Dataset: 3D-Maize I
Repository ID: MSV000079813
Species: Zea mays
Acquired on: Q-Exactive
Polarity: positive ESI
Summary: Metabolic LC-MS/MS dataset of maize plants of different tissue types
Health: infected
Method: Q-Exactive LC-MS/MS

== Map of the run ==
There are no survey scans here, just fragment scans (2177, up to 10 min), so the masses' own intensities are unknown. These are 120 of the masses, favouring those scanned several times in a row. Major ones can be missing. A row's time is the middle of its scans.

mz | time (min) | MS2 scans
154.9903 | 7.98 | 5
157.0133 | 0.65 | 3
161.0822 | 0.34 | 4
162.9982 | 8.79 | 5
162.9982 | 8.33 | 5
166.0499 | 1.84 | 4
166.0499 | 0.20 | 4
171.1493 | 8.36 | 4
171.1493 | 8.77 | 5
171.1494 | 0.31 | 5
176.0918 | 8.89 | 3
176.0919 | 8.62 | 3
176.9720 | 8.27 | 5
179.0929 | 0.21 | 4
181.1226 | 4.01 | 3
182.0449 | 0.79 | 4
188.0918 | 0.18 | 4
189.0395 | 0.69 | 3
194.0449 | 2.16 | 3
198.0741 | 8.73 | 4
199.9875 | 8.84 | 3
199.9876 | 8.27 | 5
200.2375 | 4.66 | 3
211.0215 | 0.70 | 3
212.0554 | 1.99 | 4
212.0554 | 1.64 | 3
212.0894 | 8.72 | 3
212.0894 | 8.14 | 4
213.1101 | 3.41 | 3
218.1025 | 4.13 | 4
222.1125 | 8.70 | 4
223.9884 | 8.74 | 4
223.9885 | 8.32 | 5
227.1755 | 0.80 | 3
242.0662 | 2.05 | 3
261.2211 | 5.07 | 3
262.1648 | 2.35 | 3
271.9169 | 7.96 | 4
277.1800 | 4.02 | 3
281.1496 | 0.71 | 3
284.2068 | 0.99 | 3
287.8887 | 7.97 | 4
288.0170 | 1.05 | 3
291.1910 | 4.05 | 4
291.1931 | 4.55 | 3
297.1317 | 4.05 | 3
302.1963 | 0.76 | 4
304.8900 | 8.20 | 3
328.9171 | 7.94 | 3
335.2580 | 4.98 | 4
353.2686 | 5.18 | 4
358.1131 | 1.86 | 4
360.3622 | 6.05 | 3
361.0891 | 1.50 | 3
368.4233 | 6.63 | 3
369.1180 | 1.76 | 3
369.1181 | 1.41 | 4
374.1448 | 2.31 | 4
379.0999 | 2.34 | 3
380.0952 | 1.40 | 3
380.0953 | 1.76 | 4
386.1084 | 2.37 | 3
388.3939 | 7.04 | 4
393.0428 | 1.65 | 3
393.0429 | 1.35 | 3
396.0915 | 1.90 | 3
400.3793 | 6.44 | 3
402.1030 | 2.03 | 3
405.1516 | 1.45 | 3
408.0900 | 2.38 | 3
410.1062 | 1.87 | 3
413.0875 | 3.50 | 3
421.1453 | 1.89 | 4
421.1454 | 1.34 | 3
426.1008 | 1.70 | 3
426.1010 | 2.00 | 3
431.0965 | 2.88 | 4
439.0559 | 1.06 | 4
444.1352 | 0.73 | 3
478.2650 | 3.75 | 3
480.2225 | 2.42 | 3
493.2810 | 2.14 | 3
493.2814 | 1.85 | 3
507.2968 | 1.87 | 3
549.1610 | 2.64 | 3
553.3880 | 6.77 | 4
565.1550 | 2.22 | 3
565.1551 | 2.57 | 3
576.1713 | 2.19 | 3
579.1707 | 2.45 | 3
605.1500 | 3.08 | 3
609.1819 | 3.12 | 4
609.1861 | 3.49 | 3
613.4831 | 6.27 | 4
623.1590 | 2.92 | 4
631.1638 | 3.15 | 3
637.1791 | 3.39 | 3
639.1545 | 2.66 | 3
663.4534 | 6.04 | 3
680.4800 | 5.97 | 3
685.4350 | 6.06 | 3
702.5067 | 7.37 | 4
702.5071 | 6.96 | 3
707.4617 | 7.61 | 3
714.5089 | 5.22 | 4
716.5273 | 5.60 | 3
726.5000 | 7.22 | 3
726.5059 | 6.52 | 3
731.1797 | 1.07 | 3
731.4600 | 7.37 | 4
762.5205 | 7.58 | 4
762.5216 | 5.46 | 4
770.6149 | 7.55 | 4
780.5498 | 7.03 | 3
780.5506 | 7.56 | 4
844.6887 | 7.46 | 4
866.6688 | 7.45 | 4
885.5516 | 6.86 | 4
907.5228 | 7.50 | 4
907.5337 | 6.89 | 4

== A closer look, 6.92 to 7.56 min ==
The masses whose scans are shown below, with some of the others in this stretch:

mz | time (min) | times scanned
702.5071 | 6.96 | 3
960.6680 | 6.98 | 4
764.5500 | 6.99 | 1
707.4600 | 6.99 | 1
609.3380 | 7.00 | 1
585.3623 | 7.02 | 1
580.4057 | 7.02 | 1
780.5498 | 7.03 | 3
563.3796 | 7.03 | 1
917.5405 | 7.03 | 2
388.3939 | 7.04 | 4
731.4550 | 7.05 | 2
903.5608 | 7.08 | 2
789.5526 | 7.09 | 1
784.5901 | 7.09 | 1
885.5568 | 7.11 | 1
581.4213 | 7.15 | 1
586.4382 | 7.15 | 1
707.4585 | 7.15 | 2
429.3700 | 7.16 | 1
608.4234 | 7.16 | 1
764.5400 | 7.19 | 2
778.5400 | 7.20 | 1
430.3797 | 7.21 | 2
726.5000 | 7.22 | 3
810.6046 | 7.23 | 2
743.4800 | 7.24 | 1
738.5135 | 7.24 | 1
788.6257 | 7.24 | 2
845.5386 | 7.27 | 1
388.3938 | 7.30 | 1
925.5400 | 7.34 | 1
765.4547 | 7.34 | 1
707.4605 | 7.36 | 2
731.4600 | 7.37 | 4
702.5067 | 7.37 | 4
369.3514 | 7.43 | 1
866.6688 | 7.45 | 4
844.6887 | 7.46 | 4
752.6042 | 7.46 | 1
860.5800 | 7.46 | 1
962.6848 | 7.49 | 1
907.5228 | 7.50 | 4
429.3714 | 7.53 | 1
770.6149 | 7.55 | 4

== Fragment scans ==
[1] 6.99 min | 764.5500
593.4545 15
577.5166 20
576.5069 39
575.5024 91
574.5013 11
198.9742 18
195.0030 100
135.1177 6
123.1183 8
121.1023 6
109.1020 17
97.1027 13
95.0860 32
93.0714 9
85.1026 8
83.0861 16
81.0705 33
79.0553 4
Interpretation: Small ions: 135.1177 C10H15+, 109.1020 C8H13+, 95.0860 C7H11+, 83.0861 C6H11+, 81.0705 C6H9+.

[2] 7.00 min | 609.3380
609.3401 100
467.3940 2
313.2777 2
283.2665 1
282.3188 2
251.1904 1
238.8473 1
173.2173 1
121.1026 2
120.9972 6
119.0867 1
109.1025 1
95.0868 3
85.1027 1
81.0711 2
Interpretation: Tentative composition C34H50NaO8+. A better scan would help confirm this.

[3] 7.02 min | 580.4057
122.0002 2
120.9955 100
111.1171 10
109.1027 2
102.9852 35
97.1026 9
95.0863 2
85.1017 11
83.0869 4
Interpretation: Small ions: 111.1171 C8H15+, 85.1017 C6H13+.

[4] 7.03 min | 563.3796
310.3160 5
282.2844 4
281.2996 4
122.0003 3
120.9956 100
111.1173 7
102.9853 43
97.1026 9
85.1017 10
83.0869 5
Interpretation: Small ions: 111.1173 C8H15+, 85.1017 C6H13+.

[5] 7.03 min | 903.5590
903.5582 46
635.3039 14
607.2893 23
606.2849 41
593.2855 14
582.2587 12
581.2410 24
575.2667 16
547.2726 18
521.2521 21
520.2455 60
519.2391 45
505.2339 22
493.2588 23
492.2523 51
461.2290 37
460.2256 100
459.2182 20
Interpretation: Likely formula C55H74N4O7 ([M+H]+, ion C55H75N4O7+). A better scan would help confirm this.
Possible structures for C55H74N4O7 [M+H]+ (probability):
C=Cc1c(C)c2cc3nc(c4c5nc(cc6[nH]c(cc1[nH]2)c(C)c6CC)C(C)=C5C(=O)OC4(O)C(=O)OC)C(CCC(=O)OCC=C(C)CCCC(C)CCCC(C)CCCC(C)C)C3C 13%
none of these 87%
Peak assignments:
903.5582 C55H75N4O7+ precursor
635.3039 C40H43O7+
606.2849 C38H40NO6+
582.2587 C34H36N3O6+
581.2410 C33H33N4O6+
575.2667 C35H35N4O4+
521.2521 C29H35N3O6+•
520.2455 C29H34N3O6+
505.2339 C29H33N2O6+

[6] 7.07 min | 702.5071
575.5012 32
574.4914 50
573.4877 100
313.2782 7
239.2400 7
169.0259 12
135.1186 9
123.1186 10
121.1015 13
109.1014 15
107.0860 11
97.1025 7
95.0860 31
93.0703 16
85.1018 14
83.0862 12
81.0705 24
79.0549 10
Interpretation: Tentative composition C38H73NO8P+.
Possible structures for C38H69O8P [M+NH4]+ (probability):
CCC=CCC=CCC=CCCCCCCCC(=O)OC(COC(=O)CCCCCCCCCCCCCCC)COP(=O)(O)OC 13%
none of these 87%
Peak assignments:
573.4877 C37H65O4+
169.0259 C4H10O5P+
121.1015 C9H13+
109.1014 C8H13+
107.0860 C8H11+
95.0860 C7H11+
93.0703 C7H9+
85.1018 C6H13+
83.0862 C6H11+
81.0705 C6H9+
79.0549 C6H7+

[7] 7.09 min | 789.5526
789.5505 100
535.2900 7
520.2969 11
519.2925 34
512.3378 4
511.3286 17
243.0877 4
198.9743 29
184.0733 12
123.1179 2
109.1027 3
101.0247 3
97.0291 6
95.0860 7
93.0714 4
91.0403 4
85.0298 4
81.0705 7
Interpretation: Small ions: 97.0291 C5H5O2+, 95.0860 C7H11+, 81.0705 C6H9+.

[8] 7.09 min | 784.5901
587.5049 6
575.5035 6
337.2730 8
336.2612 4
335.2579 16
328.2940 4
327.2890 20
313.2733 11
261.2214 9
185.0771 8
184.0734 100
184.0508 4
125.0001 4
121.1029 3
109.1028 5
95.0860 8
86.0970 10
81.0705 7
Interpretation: Small ions: 95.0860 C7H11+, 86.0970 C5H12N+, 81.0705 C6H9+.

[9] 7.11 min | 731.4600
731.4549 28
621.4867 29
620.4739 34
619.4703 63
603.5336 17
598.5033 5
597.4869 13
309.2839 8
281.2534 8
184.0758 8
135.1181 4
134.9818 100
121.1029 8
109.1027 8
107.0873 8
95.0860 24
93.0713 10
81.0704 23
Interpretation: Likely formula C40H69O8P ([M+Na]+, ion C40H69NaO8P+). A better scan would help confirm this.
Peak assignments:
621.4867 C39H66NaO4+
135.1181 C10H15+
134.9818 CH5NaO4P+
95.0860 C7H11+
81.0704 C6H9+

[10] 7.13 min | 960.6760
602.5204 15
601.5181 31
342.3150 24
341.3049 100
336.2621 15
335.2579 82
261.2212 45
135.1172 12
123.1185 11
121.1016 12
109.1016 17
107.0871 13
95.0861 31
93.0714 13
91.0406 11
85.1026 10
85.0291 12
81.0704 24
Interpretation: Small ions: 135.1172 C10H15+, 121.1016 C9H13+, 109.1016 C8H13+, 95.0861 C7H11+, 85.0291 C4H5O2+, 81.0704 C6H9+.

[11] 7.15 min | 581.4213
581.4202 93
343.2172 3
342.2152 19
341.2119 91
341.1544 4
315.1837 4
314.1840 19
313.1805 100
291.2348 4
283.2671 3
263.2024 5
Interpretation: Tentative composition C37H57O5+. A better scan would help confirm this.
Peak assignments:
581.4202 C37H57O5+ precursor
341.2119 C22H29O3+
313.1805 C20H25O3+

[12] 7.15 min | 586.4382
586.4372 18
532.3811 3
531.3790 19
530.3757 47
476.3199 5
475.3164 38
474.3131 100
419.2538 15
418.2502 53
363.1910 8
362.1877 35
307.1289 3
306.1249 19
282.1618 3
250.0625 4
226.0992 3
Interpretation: Likely formula C36H60NO3P ([M+H]+, ion C36H61NO3P+).
Possible structures for C36H60NO3P [M+H]+ (probability):
CCCCN(CCCC)P(=O)(Oc1ccc(C(C)(C)C)cc1C(C)(C)C)Oc1ccc(C(C)(C)C)cc1C(C)(C)C (in silico) 11%
CC(C)(C)c1cc(C(C)(C)C)c(OP(N)(=O)Oc2c(C(C)(C)C)cc(C(C)(C)C)cc2C(C)(C)C)c(C(C)(C)C)c1 (in silico) 3%
none of these 86%
Peak assignments:
586.4372 C36H61NO3P+ precursor
530.3757 C32H53NO3P+
474.3131 C28H45NO3P+
418.2502 C24H37NO3P+
362.1877 C20H29NO3P+
306.1249 C16H21NO3P+
250.0625 C12H13NO3P+

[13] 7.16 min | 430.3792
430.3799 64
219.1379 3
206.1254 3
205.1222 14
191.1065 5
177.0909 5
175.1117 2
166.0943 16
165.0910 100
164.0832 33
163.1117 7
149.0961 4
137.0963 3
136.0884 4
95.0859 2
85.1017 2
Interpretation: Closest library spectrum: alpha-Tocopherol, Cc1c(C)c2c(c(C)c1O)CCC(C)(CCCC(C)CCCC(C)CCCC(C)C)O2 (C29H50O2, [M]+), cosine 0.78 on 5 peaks; too weak to name it.

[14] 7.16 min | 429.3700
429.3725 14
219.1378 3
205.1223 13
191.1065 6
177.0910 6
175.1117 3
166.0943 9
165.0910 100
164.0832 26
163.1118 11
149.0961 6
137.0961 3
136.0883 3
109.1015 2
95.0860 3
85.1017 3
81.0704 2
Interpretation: Likely formula C29H48O2 ([M+H]+, ion C29H49O2+).
Peak assignments:
429.3725 C29H49O2+ precursor
205.1223 C13H17O2+
191.1065 C12H15O2+
177.0910 C11H13O2+
165.0910 C10H13O2+
164.0832 C10H12O2+•
163.1118 C11H15O+
149.0961 C10H13O+

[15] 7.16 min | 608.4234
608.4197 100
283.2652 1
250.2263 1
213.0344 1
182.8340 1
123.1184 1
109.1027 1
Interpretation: Tentative composition C36H60NNaO3P+. This ion alone may not settle the call.

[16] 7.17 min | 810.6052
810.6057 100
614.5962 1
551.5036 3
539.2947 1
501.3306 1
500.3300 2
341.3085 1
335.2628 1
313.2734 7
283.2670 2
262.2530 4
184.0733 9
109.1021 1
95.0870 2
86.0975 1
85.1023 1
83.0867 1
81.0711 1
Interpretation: Likely formula C46H84NO8P ([M+H]+, ion C46H85NO8P+). A better scan would help confirm this.
Peak assignments:
810.6057 C46H85NO8P+ precursor
551.5036 C35H67O4+
313.2734 C19H37O3+
262.2530 C18H32N+
184.0733 C5H15NO4P+
109.1021 C8H13+
86.0975 C5H12N+
85.1023 C6H13+
83.0867 C6H11+

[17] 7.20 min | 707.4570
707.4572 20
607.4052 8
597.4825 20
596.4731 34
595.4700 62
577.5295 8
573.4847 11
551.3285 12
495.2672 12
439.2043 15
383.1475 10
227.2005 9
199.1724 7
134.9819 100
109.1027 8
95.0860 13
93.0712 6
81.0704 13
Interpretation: Small ions: 95.0860 C7H11+, 81.0704 C6H9+.

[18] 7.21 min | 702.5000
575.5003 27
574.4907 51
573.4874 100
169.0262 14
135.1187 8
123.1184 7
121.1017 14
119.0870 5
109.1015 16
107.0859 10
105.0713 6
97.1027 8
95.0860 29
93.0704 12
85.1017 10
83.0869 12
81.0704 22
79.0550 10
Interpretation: Small ions: 121.1017 C9H13+, 109.1015 C8H13+, 107.0859 C8H11+, 95.0860 C7H11+, 93.0704 C7H9+, 85.1017 C6H13+, 81.0704 C6H9+, 79.0550 C6H7+.

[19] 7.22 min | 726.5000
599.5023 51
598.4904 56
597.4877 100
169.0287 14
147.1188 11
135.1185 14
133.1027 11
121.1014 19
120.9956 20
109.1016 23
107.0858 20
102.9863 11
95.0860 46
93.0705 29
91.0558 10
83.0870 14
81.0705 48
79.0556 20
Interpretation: Small ions: 121.1014 C9H13+, 109.1016 C8H13+, 107.0858 C8H11+, 95.0860 C7H11+, 93.0705 C7H9+, 81.0705 C6H9+.

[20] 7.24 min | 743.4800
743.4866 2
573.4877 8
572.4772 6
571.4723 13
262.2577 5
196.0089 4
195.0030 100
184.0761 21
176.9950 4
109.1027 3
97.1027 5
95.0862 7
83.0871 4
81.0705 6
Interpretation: Small ions: 95.0862 C7H11+, 81.0705 C6H9+.

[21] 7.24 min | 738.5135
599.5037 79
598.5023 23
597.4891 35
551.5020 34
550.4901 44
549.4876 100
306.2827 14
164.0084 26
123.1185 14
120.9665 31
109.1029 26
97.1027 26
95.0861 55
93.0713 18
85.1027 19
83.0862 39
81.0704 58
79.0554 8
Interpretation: Small ions: 95.0861 C7H11+, 83.0862 C6H11+, 81.0704 C6H9+.

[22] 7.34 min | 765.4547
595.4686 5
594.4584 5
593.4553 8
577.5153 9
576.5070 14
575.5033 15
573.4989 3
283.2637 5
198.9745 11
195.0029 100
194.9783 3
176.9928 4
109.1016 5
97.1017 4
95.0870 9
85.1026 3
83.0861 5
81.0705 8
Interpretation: Small ions: 83.0861 C6H11+, 81.0705 C6H9+.

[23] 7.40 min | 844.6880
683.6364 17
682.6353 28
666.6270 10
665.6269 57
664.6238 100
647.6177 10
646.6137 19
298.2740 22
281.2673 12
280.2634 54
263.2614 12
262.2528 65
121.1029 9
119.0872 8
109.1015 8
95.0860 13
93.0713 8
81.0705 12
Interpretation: A weak lead: HexCer 42:1;O4, C48H93NO10, [M+H]+.
Peak assignments:
683.6364 C46H83O3+
682.6353 C42H84NO5+
665.6269 C46H81O2+
664.6238 C42H82NO4+
646.6137 C42H80NO3+
298.2740 C18H36NO2+
280.2634 C18H34NO+
262.2528 C18H32N+
109.1015 C8H13+
95.0860 C7H11+
81.0705 C6H9+

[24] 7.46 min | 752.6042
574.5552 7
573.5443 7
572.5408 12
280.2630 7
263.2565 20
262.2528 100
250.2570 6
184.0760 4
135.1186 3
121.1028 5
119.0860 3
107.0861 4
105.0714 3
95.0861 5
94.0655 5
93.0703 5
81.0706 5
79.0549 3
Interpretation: A weak lead: HexCer 38:3;O2, C44H81NO8, [M+H]+.
Peak assignments:
574.5552 C38H72NO2+
573.5443 C35H73O5+
572.5408 C38H70NO2+
280.2630 C18H34NO+
262.2528 C18H32N+
107.0861 C8H11+
95.0861 C7H11+
94.0655 C6H8N+
93.0703 C7H9+
81.0706 C6H9+

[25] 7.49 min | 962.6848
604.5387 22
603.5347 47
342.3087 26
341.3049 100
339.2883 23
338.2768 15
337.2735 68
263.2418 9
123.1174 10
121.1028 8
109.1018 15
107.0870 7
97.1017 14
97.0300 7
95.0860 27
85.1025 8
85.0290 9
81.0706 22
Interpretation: Small ions: 123.1174 C9H15+, 109.1018 C8H13+, 97.1017 C7H13+, 95.0860 C7H11+, 85.0290 C4H5O2+, 81.0706 C6H9+.

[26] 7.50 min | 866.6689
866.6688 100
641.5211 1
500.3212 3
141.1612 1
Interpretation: Elutes with scan 23, and together they fit one molecule, C48H93NO10, as [M+H]+ there and [M+Na]+ here. So this ion is probably C48H93NNaO10+.

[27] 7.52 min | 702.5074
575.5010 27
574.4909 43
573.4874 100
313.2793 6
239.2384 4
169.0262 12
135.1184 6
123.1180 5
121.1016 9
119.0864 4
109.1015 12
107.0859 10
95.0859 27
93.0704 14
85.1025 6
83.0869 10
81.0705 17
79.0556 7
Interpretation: Tentative composition C38H73NO8P+.
Peak assignments:
573.4874 C37H65O4+
169.0262 C4H10O5P+
123.1180 C9H15+
121.1016 C9H13+
119.0864 C9H11+
109.1015 C8H13+
107.0859 C8H11+
95.0859 C7H11+
93.0704 C7H9+
81.0705 C6H9+

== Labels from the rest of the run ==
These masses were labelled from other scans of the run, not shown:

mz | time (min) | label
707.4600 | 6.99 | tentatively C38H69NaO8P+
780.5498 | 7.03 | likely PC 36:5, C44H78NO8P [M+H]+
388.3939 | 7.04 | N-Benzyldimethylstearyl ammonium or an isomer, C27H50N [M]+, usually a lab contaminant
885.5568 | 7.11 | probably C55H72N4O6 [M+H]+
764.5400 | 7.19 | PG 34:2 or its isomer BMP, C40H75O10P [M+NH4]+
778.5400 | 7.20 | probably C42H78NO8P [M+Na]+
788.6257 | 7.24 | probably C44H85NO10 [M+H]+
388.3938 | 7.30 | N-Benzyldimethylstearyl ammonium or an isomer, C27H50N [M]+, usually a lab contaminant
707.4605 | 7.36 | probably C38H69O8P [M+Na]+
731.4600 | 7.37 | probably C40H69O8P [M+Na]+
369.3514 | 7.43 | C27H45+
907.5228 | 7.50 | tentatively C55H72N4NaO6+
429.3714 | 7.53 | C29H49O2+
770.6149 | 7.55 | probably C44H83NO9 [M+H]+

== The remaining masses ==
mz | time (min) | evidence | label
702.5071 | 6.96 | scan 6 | tentatively C38H73NO8P+
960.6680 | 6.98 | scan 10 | not assigned
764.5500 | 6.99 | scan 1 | not assigned
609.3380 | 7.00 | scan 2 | tentatively C34H50NaO8+
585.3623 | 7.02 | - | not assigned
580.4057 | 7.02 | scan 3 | not assigned
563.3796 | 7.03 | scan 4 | not assigned
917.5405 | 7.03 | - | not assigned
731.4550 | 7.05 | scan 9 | probably C40H69O8P [M+Na]+
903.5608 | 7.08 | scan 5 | probably C55H74N4O7 [M+H]+
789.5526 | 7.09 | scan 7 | not assigned
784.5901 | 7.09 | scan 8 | not assigned
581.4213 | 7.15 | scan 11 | tentatively C37H57O5+
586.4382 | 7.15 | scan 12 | probably C36H60NO3P [M+H]+
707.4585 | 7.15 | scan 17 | not assigned
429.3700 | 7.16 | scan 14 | probably C29H48O2 [M+H]+
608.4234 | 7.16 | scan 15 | tentatively C36H60NNaO3P+
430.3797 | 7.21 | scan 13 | not assigned
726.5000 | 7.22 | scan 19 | not assigned
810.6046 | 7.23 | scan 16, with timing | probably C46H84NO8P [M+H]+, though it may just be [M+Na]+ of the molecule that gives 788.6257 (C44H85NO10)
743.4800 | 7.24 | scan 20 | not assigned
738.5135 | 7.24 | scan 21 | not assigned
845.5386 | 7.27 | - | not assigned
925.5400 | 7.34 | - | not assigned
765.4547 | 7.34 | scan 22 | not assigned
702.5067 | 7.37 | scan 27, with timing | probably [M+NH4]+ of the molecule that gives 707.4605 (C38H69O8P)
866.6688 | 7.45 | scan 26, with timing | probably [M+Na]+ of the molecule that gives 844.6887 (tentatively HexCer 42:1;O4)
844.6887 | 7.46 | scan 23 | tentatively HexCer 42:1;O4, C48H93NO10 [M+H]+
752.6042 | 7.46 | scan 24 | tentatively HexCer 38:3;O2, C44H81NO8 [M+H]+
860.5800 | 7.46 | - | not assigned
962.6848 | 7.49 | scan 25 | not assigned

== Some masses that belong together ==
- At 7.36 min, 2 masses probably come from one molecule, C38H69O8P: 707.4605 [M+Na]+ and 702.5067 [M+NH4]+.
- At 7.46 min, 2 masses probably come from one molecule, tentatively HexCer 42:1;O4 (C48H93NO10): 844.6887 [M+H]+ and 866.6688 [M+Na]+.